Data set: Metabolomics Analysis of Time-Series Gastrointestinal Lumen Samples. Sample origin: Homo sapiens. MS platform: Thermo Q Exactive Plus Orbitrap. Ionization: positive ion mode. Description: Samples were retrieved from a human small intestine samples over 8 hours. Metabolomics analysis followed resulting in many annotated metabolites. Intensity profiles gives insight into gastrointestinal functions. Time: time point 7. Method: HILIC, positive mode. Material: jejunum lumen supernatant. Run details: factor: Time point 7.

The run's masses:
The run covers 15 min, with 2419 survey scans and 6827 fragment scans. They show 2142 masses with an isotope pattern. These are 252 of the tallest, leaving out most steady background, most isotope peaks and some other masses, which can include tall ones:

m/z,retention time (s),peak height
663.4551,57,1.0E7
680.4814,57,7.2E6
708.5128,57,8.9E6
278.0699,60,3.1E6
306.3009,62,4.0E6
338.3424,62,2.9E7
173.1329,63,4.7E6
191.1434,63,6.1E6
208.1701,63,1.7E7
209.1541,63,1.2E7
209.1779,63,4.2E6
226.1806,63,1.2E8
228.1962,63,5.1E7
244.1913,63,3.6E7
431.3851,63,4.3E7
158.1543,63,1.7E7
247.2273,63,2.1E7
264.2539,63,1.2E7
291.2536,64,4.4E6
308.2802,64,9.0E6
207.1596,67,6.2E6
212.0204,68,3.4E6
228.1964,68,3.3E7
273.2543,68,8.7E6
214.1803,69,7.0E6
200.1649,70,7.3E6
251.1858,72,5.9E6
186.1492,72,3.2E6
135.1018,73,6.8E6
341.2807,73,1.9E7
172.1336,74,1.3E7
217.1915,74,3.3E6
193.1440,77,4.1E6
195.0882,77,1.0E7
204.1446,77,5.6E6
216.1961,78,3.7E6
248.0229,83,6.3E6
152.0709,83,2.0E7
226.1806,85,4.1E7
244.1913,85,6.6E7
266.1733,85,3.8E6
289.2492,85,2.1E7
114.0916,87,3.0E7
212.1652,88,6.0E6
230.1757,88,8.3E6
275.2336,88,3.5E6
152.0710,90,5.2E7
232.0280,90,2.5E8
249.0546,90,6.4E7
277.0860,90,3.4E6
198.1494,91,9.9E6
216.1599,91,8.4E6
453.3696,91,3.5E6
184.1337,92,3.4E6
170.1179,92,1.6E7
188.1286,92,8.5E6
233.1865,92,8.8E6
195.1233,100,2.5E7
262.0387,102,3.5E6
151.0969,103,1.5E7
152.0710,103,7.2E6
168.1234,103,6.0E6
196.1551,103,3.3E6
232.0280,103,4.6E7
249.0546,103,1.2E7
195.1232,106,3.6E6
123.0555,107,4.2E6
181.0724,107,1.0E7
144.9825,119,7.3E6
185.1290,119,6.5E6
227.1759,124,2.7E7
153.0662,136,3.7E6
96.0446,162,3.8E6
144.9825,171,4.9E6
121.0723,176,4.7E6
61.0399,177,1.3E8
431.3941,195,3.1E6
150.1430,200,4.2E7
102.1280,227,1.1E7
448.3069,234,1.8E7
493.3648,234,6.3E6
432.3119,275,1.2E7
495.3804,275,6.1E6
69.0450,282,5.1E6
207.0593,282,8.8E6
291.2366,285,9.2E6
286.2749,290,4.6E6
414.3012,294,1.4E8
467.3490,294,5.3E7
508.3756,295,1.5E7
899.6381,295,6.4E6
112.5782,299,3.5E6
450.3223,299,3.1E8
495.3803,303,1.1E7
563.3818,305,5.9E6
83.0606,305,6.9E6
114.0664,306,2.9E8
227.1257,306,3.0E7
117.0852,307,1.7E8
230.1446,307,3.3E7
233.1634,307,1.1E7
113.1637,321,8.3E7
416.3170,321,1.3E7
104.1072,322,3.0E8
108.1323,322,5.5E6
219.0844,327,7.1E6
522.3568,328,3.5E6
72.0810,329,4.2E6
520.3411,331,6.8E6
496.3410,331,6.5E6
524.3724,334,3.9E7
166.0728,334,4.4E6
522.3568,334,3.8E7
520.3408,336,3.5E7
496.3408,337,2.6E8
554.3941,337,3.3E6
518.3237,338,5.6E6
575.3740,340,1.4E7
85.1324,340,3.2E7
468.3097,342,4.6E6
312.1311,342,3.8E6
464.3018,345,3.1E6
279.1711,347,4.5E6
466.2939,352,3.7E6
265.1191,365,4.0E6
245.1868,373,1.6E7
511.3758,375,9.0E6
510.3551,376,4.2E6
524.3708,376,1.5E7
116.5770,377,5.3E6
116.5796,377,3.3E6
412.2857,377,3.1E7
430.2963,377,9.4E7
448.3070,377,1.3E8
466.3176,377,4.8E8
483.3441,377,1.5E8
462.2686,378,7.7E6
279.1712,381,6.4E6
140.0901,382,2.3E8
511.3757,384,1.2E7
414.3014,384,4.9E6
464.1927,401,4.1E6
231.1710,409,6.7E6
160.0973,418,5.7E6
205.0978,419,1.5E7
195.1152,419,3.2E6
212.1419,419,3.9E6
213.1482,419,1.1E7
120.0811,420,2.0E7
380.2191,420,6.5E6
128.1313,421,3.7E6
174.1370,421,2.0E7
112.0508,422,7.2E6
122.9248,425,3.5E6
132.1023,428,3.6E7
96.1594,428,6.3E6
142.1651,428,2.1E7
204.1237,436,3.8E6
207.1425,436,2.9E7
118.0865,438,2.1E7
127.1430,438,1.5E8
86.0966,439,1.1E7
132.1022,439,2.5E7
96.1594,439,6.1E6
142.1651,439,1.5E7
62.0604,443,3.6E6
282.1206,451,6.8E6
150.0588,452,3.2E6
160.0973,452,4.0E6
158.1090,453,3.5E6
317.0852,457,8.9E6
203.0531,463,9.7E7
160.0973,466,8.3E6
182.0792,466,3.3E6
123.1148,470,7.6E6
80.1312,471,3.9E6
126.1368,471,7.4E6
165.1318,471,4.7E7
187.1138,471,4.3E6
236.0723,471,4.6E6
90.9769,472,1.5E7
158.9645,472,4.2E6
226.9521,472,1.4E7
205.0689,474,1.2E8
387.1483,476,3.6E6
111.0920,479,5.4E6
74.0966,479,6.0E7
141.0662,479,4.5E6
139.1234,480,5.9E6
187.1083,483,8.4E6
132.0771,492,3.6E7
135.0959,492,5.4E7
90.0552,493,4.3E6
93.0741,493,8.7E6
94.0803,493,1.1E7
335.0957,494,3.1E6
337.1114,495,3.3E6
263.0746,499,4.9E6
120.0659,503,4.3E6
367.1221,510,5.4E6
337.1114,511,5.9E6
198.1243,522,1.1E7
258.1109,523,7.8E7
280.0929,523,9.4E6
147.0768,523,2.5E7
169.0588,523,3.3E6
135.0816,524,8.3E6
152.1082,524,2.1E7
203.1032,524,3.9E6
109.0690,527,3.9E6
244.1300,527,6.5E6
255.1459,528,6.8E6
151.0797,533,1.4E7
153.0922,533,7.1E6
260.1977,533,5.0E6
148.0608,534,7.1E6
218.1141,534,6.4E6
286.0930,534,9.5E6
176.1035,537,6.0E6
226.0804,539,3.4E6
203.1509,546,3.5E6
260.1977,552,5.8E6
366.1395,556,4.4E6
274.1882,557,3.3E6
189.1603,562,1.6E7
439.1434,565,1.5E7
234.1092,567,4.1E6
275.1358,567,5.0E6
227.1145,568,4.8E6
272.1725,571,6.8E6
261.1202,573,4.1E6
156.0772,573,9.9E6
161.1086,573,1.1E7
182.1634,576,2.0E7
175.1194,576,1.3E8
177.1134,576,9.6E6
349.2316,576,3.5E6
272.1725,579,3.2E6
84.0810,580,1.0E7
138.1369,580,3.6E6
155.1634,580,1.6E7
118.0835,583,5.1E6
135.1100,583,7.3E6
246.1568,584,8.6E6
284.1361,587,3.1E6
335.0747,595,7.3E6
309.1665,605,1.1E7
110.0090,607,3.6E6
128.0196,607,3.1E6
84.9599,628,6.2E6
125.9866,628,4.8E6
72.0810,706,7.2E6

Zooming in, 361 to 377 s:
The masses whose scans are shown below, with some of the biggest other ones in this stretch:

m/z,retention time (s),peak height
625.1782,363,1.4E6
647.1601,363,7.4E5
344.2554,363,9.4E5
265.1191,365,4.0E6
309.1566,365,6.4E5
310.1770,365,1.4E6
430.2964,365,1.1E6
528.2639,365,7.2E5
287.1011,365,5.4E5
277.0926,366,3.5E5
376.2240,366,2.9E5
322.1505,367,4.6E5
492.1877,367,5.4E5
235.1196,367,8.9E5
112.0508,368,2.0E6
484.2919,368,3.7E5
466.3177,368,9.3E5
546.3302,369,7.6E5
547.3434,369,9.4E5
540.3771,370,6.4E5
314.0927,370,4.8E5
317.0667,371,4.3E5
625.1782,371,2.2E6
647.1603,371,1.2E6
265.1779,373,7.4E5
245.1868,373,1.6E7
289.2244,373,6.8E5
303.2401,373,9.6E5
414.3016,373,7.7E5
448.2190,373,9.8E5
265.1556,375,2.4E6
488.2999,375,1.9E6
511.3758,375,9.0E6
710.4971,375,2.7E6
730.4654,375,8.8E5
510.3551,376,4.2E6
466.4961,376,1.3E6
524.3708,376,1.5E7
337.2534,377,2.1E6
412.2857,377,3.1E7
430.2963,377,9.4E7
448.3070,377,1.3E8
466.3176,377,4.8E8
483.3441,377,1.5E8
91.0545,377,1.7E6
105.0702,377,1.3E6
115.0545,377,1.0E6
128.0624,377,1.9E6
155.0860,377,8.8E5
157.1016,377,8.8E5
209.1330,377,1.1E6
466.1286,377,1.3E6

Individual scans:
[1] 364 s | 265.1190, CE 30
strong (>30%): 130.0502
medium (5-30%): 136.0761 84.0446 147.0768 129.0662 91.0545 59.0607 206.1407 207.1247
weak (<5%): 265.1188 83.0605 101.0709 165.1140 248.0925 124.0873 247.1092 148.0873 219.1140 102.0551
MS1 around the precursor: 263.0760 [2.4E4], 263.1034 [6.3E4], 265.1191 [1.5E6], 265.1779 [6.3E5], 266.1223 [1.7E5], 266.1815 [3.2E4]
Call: Level 2: Phenylacetylglutamine | C13H16N2O4 | [M+H]+ | NC(=O)CCC(NC(=O)Cc1ccccc1)C(=O)O.
Fragment ions: 265.1188 precursor; 248.0925 C13H14NO4+ (NH3 lost); 247.1092 C13H15N2O3+ (H2O lost); 219.1140 C12H15N2O2+ (CH2O2 lost); 147.0768 C5H11N2O3+ (C8H6O lost); 136.0761 C8H10NO+ (C5H7NO3 lost); 130.0502 C5H8NO3+ (C8H9NO lost); 129.0662 C5H9N2O2+ (C8H8O2 lost); 102.0551 C4H8NO2+ (C9H9NO2 lost); 101.0709 C4H9N2O+ (C9H8O3 lost); 91.0545 C7H7+ benzyl/tropylium; 84.0446 C4H6NO+ (C9H11NO3 lost); 83.0605 C4H7N2+ (C9H10O4 lost)

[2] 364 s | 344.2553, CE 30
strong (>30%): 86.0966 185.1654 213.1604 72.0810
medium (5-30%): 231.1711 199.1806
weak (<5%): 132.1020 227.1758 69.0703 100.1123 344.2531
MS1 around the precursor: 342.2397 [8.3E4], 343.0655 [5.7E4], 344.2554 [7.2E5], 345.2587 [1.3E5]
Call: Tentatively Val-Leu-Ile, CCC(C)C(NC(=O)C(CC(C)C)NC(=O)C(N)C(C)C)C(=O)O or a related isomer (C17H33N3O4, [M+H]+). (p = 0.51).
Fragment ions: 344.2531 precursor; 231.1711 C11H23N2O3+ (C6H11NO lost); 213.1604 C11H21N2O2+ (C6H13NO2 lost); 199.1806 C11H23N2O+ (C6H11NO3 lost); 185.1654 C10H21N2O+ (C7H13NO3 lost); 132.1020 C6H14NO2+; 86.0966 C5H12N+; 72.0810 C4H10N+

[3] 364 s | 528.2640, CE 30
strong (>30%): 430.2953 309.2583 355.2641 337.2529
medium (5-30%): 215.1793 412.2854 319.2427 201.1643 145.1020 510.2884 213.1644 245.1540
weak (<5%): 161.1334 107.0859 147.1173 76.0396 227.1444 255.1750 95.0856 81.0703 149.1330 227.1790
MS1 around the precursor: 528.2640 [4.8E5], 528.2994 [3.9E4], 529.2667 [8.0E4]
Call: Ion C26H42NO8S+, likely [M+H]+ of C26H41NO8S; structure open. (p = 0.99). Class: Steroids and steroid derivatives.
Fragment ions: 430.2953 C26H40NO4+ (H2O4S lost); 355.2641 C24H35O2+ (C2H7NO6S lost); 337.2529 C24H33O+; 319.2427 C24H31+; 309.2583 C23H33+; 245.1540 C16H21O2+; 215.1793 C16H23+; 213.1644 C16H21+; 201.1643 C15H21+; 161.1334 C12H17+; 147.1173 C11H15+; 145.1020 C11H13+; 107.0859 C8H11+
Candidates for C26H41NO8S [M+H]+, with the chance of each: CC(CCC(=O)NCC(=O)O)C1CCC2C3CCC4CC(OS(=O)(=O)O)CCC4(C)C3CC(=O)C12C (in silico), p=0.22; something else, p=0.78

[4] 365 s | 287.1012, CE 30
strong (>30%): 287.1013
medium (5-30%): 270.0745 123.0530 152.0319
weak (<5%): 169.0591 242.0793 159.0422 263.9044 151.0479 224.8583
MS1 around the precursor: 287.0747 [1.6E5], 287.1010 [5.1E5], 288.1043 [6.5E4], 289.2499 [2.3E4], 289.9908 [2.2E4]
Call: Appears at about the same time as scan 1, and together they fit one molecule, C13H16N2O4, as [M+H]+ there and [M+Na]+ here. Level 2: Phenylacetylglutamine | C13H16N2O4 | [M+Na]+ | NC(=O)CCC(NC(=O)Cc1ccccc1)C(=O)O Regioisomers cannot be ruled out by MS2. (Carboxylic acids and derivatives).
Fragment ions: 287.1013 precursor; 270.0745 C13H13NNaO4+ (NH3 lost); 169.0591 C5H10N2NaO3+ (C8H6O lost); 152.0319 C5H7NNaO3+ (C8H9NO lost); 151.0479 C5H8N2NaO2+ (C8H8O2 lost); 123.0530 C4H8N2NaO+ (C9H8O3 lost)

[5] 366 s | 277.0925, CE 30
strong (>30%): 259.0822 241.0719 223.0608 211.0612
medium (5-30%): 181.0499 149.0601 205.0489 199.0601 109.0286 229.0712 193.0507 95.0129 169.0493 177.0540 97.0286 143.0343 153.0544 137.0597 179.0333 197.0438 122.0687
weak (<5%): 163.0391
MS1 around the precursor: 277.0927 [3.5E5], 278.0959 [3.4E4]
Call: The ion is C11H17O8+. (p = 0.99).
Fragment ions: 259.0822 C11H15O7+ (H2O lost); 241.0719 C11H13O6+ (2 H2O lost); 229.0712 C10H13O6+ (CH4O2 lost); 223.0608 C11H11O5+ (3 H2O lost); 211.0612 C10H11O5+; 199.0601 C9H11O5+ (C2H6O3 lost); 193.0507 C10H9O4+; 181.0499 C9H9O4+; 169.0493 C8H9O4+ (C3H8O4 lost); 163.0391 C9H7O3+; 153.0544 C8H9O3+ (C3H8O5 lost); 149.0601 C9H9O2+; 143.0343 C6H7O4+ (C5H10O4 lost); 137.0597 C8H9O2+ (C3H8O6 lost); 109.0286 C6H5O2+ (C5H12O6 lost); 97.0286 C5H5O2+ (C6H12O6 lost); 95.0129 C5H3O2+ (C6H14O6 lost)

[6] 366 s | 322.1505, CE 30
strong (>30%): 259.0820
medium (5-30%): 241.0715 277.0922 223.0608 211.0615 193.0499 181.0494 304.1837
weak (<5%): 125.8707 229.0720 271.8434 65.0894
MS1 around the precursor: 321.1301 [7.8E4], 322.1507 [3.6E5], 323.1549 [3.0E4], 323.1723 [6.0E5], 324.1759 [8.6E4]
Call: The ion is C13H24NO8+. (p = 0.94).
Fragment ions: 277.0922 C11H17O8+ (C2H7N lost); 259.0820 C11H15O7+; 241.0715 C11H13O6+; 229.0720 C10H13O6+; 223.0608 C11H11O5+; 211.0615 C10H11O5+; 193.0499 C10H9O4+

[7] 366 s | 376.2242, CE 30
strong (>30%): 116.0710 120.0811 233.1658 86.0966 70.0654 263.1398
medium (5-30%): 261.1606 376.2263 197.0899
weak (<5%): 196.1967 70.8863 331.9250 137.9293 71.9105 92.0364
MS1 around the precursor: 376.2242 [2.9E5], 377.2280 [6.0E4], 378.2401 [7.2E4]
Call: Tentatively Leu-Phe-Pro, CC(C)CC(N)C(=O)NC(Cc1ccccc1)C(=O)N1CCCC1C(=O)O or a related isomer (C20H29N3O4, [M+H]+). (p = 0.52).
Fragment ions: 376.2263 precursor; 263.1398 C14H19N2O3+ (C6H11NO lost); 261.1606 C15H21N2O2+ (C5H9NO2 lost); 233.1658 C14H21N2O+ (C6H9NO3 lost); 120.0811 C8H10N+; 116.0710 C5H10NO2+; 86.0966 C5H12N+; 70.0654 C4H8N+
Candidates for C20H29N3O4 [M+H]+, with the chance of each: Leu-Phe-Pro, CC(C)CC(N)C(=O)NC(Cc1ccccc1)C(=O)N1CCCC1C(=O)O, p=0.25; Ile-Phe-Pro, CCC(C)C(N)C(=O)NC(Cc1ccccc1)C(=O)N1CCCC1C(=O)O, p=0.09; Phe-Leu-Pro, CC(C)CC(NC(=O)C(N)Cc1ccccc1)C(=O)N1CCCC1C(=O)O, p=0.04; Phe-Ile-Pro, CCC(C)C(NC(=O)C(N)Cc1ccccc1)C(=O)N1CCCC1C(=O)O, p=0.04; something else, p=0.58

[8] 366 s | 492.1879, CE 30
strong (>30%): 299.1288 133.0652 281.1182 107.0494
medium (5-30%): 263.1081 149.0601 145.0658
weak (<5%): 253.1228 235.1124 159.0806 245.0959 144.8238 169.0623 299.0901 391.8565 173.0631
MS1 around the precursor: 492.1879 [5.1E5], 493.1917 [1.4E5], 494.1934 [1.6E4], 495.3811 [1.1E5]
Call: The ion is C24H30NO10+. (p = 1.00). Class: Lignan glycosides.
Fragment ions: 299.1288 C18H19O4+ (C6H11NO6 lost); 281.1182 C18H17O3+; 263.1081 C18H15O2+; 149.0601 C9H9O2+; 145.0658 C10H9O+; 133.0652 C9H9O+; 107.0494 C7H7O+

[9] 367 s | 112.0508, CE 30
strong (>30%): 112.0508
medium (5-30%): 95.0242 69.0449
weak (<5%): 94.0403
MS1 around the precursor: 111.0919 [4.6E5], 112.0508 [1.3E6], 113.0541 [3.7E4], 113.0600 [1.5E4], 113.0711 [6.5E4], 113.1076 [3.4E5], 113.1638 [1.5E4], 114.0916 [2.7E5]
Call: The ion is C4H6N3O+. (p = 1.00). Class: Diazines. May be an in-source fragment.
Fragment ions: 112.0508 precursor; 95.0242 C4H3N2O+ (NH3 lost); 94.0403 C4H4N3+ (H2O lost); 69.0449 C3H5N2+ (HNCO lost)

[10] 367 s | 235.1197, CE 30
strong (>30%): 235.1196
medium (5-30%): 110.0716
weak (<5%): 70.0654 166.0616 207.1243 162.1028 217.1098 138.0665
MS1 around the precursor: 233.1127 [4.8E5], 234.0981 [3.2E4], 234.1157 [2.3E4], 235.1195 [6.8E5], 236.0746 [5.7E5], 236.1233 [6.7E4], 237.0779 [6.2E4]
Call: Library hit: Cyclo(his-pro); C11H14N4O2; [M+H]+; O=C1NC(Cc2cnc[nH]2)C(=O)N2CCCC12. Compound class: Organic acids and derivatives > Carboxylic acids and derivatives.
Fragment ions: 235.1196 precursor; 217.1098 C11H13N4O+ (H2O lost); 207.1243 C10H15N4O+ (CO lost); 166.0616 C7H8N3O2+ (C4H7N lost); 162.1028 C9H12N3+ (C2H3NO2 lost); 138.0665 C6H8N3O+ (C5H7NO lost); 110.0716 C5H8N3+ histidine immonium; 70.0654 C4H8N+ pyrrolinium (proline/pyrrolidine immonium)

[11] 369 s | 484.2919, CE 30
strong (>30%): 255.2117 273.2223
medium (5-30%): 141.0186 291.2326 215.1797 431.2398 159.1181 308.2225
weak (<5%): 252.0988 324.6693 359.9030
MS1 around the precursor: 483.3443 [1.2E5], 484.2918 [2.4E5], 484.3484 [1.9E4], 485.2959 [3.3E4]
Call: Tentatively Androsterone glucuronide, CC12CCC3C(CCC4CC(OC5OC(C(=O)O)C(O)C(O)C5O)CCC43C)C1CCC2=O or a related isomer (C25H38O8, [M+NH4]+). (p = 0.67). Class: Steroids and steroid derivatives.
Fragment ions: 308.2225 C18H30NO3+ (C7H12O5 lost); 291.2326 C19H31O2+ (C6H11NO6 lost); 273.2223 C19H29O+; 255.2117 C19H27+; 215.1797 C16H23+; 159.1181 C12H15+; 141.0186 C6H5O4+

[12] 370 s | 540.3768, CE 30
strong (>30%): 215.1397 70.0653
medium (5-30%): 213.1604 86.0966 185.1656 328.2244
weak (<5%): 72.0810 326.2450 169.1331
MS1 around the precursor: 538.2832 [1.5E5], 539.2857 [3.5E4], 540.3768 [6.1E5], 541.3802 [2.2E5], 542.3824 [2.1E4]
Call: Ion C27H50N5O6+, likely [M+H]+ of C27H49N5O6; structure open. (p = 0.98). Class: Polypeptides.
Fragment ions: 328.2244 C16H30N3O4+; 215.1397 C10H19N2O3+; 213.1604 C11H21N2O2+; 185.1656 C10H21N2O+; 86.0966 C5H12N+; 70.0653 C4H8N+

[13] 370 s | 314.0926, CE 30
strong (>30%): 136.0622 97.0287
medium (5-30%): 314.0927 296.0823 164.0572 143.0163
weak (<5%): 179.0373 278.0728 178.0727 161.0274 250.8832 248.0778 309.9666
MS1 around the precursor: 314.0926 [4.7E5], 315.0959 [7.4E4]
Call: Putatively 5'-Deoxy-5'-(methylsulfinyl)adenosine (C11H15N5O4S, [M+H]+): CS(=O)CC1OC(n2cnc3c(N)ncnc32)C(O)C1O.
Fragment ions: 314.0927 precursor; 178.0727 C7H8N5O+ (C4H8O3S lost); 164.0572 C6H6N5O+ (C5H10O3S lost); 143.0163 C6H7O2S+ (C5H9N5O2 lost); 136.0622 C5H6N5+ protonated adenine; 97.0287 C5H5O2+

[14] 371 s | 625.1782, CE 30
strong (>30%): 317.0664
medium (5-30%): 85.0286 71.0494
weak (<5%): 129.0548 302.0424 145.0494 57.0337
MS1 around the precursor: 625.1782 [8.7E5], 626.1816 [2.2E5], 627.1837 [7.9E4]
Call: The ion is C28H33O16+. (p = 1.00). Class: Flavonoids.
Fragment ions: 317.0664 C16H13O7+; 85.0286 C4H5O2+; 71.0494 C4H7O+

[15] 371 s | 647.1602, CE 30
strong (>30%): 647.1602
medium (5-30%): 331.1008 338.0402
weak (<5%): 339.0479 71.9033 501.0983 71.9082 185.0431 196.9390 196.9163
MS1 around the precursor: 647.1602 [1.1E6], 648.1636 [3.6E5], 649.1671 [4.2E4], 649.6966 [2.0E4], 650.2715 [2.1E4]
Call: [M+Na]+ of C28H32O16; probably isorhamnetin-3-O-rutinoside, COc1cc(-c2oc3cc(O)cc(O)c3c(=O)c2OC2OC(COC3OC(C)C(O)C(O)C3O)C(O)C(O)C2O)ccc1O or a near isomer. (p = 0.87). Class: Flavonoids.
Fragment ions: 647.1602 precursor; 339.0479 C16H12NaO7+; 338.0402 C16H11NaO7+•; 331.1008 C12H20NaO9+; 185.0431 C6H10NaO5+

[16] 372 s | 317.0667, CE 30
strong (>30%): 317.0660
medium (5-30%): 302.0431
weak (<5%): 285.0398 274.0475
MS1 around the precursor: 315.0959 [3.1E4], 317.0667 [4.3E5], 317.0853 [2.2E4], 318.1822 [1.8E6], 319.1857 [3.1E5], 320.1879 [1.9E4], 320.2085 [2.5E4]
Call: Appears at about the same time as scan 14, which has this ion among its fragments, so it may be a piece broken off in the ion source. From this scan alone: The ion is C16H13O7+. (p = 1.00).
Fragment ions: 317.0660 precursor; 302.0431 C15H10O7+•; 285.0398 C15H9O6+ (CH4O lost)

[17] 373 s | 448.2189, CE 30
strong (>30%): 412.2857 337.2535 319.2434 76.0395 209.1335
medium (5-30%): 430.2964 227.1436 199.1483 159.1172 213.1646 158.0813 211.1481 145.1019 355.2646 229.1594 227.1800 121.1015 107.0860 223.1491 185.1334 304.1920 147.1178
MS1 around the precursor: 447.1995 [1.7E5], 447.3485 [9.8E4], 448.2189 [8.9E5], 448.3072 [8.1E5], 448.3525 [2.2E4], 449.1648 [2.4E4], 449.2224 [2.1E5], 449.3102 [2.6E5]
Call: Best ion formula, uncertain: C20H34NO10+. The call may need more than this one scan. Some main peaks are unassigned, so the spectrum may be mixed.

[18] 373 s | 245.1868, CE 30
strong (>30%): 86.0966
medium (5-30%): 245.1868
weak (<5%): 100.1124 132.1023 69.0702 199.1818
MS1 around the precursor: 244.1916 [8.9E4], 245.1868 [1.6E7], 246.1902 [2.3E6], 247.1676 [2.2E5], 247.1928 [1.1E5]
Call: The ion is C12H25N2O3+. (p = 1.00). Class: Carboxylic acids and derivatives.
Fragment ions: 245.1868 precursor; 100.1124 C6H14N+ (C6H11NO3 lost); 86.0966 C5H12N+ (C7H13NO3 lost)

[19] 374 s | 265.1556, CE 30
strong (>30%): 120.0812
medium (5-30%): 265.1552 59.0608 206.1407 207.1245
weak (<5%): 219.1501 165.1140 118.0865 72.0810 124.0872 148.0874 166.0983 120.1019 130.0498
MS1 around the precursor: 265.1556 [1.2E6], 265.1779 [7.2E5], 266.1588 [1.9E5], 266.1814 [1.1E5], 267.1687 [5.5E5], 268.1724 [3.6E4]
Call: The ion is C14H21N2O3+. (p = 1.00). Class: Carboxylic acids and derivatives.
Fragment ions: 265.1552 precursor; 120.0812 C8H10N+ (C6H11NO3 lost); 59.0608 C2H7N2+

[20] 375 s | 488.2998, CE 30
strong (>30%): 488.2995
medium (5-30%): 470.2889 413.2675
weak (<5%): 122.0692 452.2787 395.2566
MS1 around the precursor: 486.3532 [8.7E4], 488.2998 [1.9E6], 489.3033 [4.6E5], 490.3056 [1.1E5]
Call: [M+Na]+ of C26H43NO6: glycocholic acid, CC(CCC(=O)NCC(=O)O)C1CCC2C3C(O)CC4CC(O)CCC4(C)C3CC(O)C12C, or an isomer much like it. (p = 0.97).
Fragment ions: 488.2995 precursor; 470.2889 C26H41NNaO5+ (H2O lost); 413.2675 C24H38NaO4+ (C2H5NO2 lost); 395.2566 C24H36NaO3+ (C2H7NO3 lost)
Candidates for C26H43NO6 [M+Na]+, with the chance of each: glycocholic acid, CC(CCC(=O)NCC(=O)O)C1CCC2C3C(O)CC4CC(O)CCC4(C)C3CC(O)C12C, p=0.36; glycohyocholic acid, CC(CCC(=O)NCC(=O)O)C1CCC2C3C(O)C(O)C4CC(O)CCC4(C)C3CCC12C, p=0.08; CC(CCC(=O)NCC(=O)O)C1CCC2C3CC(O)C4CC(O)CCC4(C)C3CC(O)C12C, p=0.07; CC(CCC(=O)NCC(=O)O)C1CCC2C3(O)CCC4CC(O)CCC4(C)C3CC(O)C12C, p=0.05; something else, p=0.44

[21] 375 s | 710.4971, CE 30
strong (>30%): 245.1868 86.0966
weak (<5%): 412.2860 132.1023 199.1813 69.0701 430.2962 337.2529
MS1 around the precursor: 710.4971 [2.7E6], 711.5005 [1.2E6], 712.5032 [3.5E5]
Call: Formula only (level 4): ion C38H68N3O9+; adduct uncertain.
Fragment ions: 245.1868 C12H25N2O3+; 86.0966 C5H12N+

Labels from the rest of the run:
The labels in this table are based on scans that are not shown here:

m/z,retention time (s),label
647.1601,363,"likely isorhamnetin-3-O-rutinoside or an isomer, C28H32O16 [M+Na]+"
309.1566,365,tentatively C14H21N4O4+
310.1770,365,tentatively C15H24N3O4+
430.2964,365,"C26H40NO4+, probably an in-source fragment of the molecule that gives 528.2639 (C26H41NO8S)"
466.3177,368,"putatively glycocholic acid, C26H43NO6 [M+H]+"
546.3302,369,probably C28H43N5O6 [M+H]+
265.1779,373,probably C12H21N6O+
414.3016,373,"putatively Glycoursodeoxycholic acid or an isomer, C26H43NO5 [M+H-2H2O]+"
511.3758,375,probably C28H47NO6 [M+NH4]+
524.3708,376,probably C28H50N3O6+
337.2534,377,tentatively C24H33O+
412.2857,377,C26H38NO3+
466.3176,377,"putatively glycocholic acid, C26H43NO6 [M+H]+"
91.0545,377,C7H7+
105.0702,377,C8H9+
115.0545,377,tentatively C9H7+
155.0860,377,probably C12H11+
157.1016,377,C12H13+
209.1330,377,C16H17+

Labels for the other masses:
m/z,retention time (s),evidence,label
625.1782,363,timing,probably [M+H]+ of the molecule that gives 647.1601 (likely isorhamnetin-3-O-rutinoside or an isomer)
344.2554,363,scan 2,"tentatively Val-Leu-Ile or an isomer, C17H33N3O4 [M+H]+"
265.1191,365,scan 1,"putatively Phenylacetylglutamine, C13H16N2O4 [M+H]+"
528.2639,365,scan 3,probably C26H41NO8S [M+H]+
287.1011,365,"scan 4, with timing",probably [M+Na]+ of the molecule that gives 265.1191 (putatively Phenylacetylglutamine)
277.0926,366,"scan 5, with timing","C11H17O8+, probably an in-source fragment of the molecule that gives 322.1505 (C13H24NO8+)"
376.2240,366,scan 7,"tentatively Leu-Phe-Pro or an isomer, C20H29N3O4 [M+H]+"
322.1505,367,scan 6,C13H24NO8+
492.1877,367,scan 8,C24H30NO10+
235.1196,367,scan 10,"putatively Cyclo(his-pro), C11H14N4O2 [M+H]+"
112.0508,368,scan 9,C4H6N3O+
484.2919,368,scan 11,"tentatively Androsterone glucuronide or an isomer, C25H38O8 [M+NH4]+"
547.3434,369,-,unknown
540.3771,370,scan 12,probably C27H49N5O6 [M+H]+
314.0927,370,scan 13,"putatively 5'-Deoxy-5'-(methylsulfinyl)adenosine, C11H15N5O4S [M+H]+"
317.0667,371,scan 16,C16H13O7+
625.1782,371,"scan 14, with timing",probably [M+H]+ of the molecule that gives 647.1603 (likely isorhamnetin-3-O-rutinoside or an isomer)
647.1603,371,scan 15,"likely isorhamnetin-3-O-rutinoside or an isomer, C28H32O16 [M+Na]+"
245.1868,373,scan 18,C12H25N2O3+
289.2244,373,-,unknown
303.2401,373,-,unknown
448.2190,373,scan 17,tentatively C20H34NO10+ (the spectrum may be mixed)
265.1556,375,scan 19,C14H21N2O3+
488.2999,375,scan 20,"glycocholic acid or an isomer, C26H43NO6 [M+Na]+"
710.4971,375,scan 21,C38H68N3O9+
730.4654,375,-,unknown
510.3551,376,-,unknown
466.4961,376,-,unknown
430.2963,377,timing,probably [M+H-2H2O]+ of the molecule that gives 466.3176 (putatively glycocholic acid)
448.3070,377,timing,probably [M+H-H2O]+ of the molecule that gives 466.3176 (putatively glycocholic acid)
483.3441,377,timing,probably [M+NH4]+ of the molecule that gives 466.3176 (putatively glycocholic acid)
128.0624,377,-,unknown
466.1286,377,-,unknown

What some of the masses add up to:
- At 363 s, 2 masses probably come from one molecule, likely isorhamnetin-3-O-rutinoside or an isomer (C28H32O16): 647.1601 [M+Na]+ and 625.1782 [M+H]+.
- At 365 s, 2 masses probably come from one molecule, putatively Phenylacetylglutamine (C13H16N2O4): 265.1191 [M+H]+ and 287.1011 [M+Na]+.
- At 365 s, 2 masses probably come from one molecule, C26H41NO8S: 528.2639 [M+H]+ and 430.2964 fragment.
- At 371 s, 2 masses probably come from one molecule, likely isorhamnetin-3-O-rutinoside or an isomer (C28H32O16): 647.1603 [M+Na]+ and 625.1782 [M+H]+.
- At 377 s, 4 masses probably come from one molecule, putatively glycocholic acid (C26H43NO6): 466.3176 [M+H]+, 483.3441 [M+NH4]+, 448.3070 [M+H-H2O]+ and 430.2963 [M+H-2H2O]+.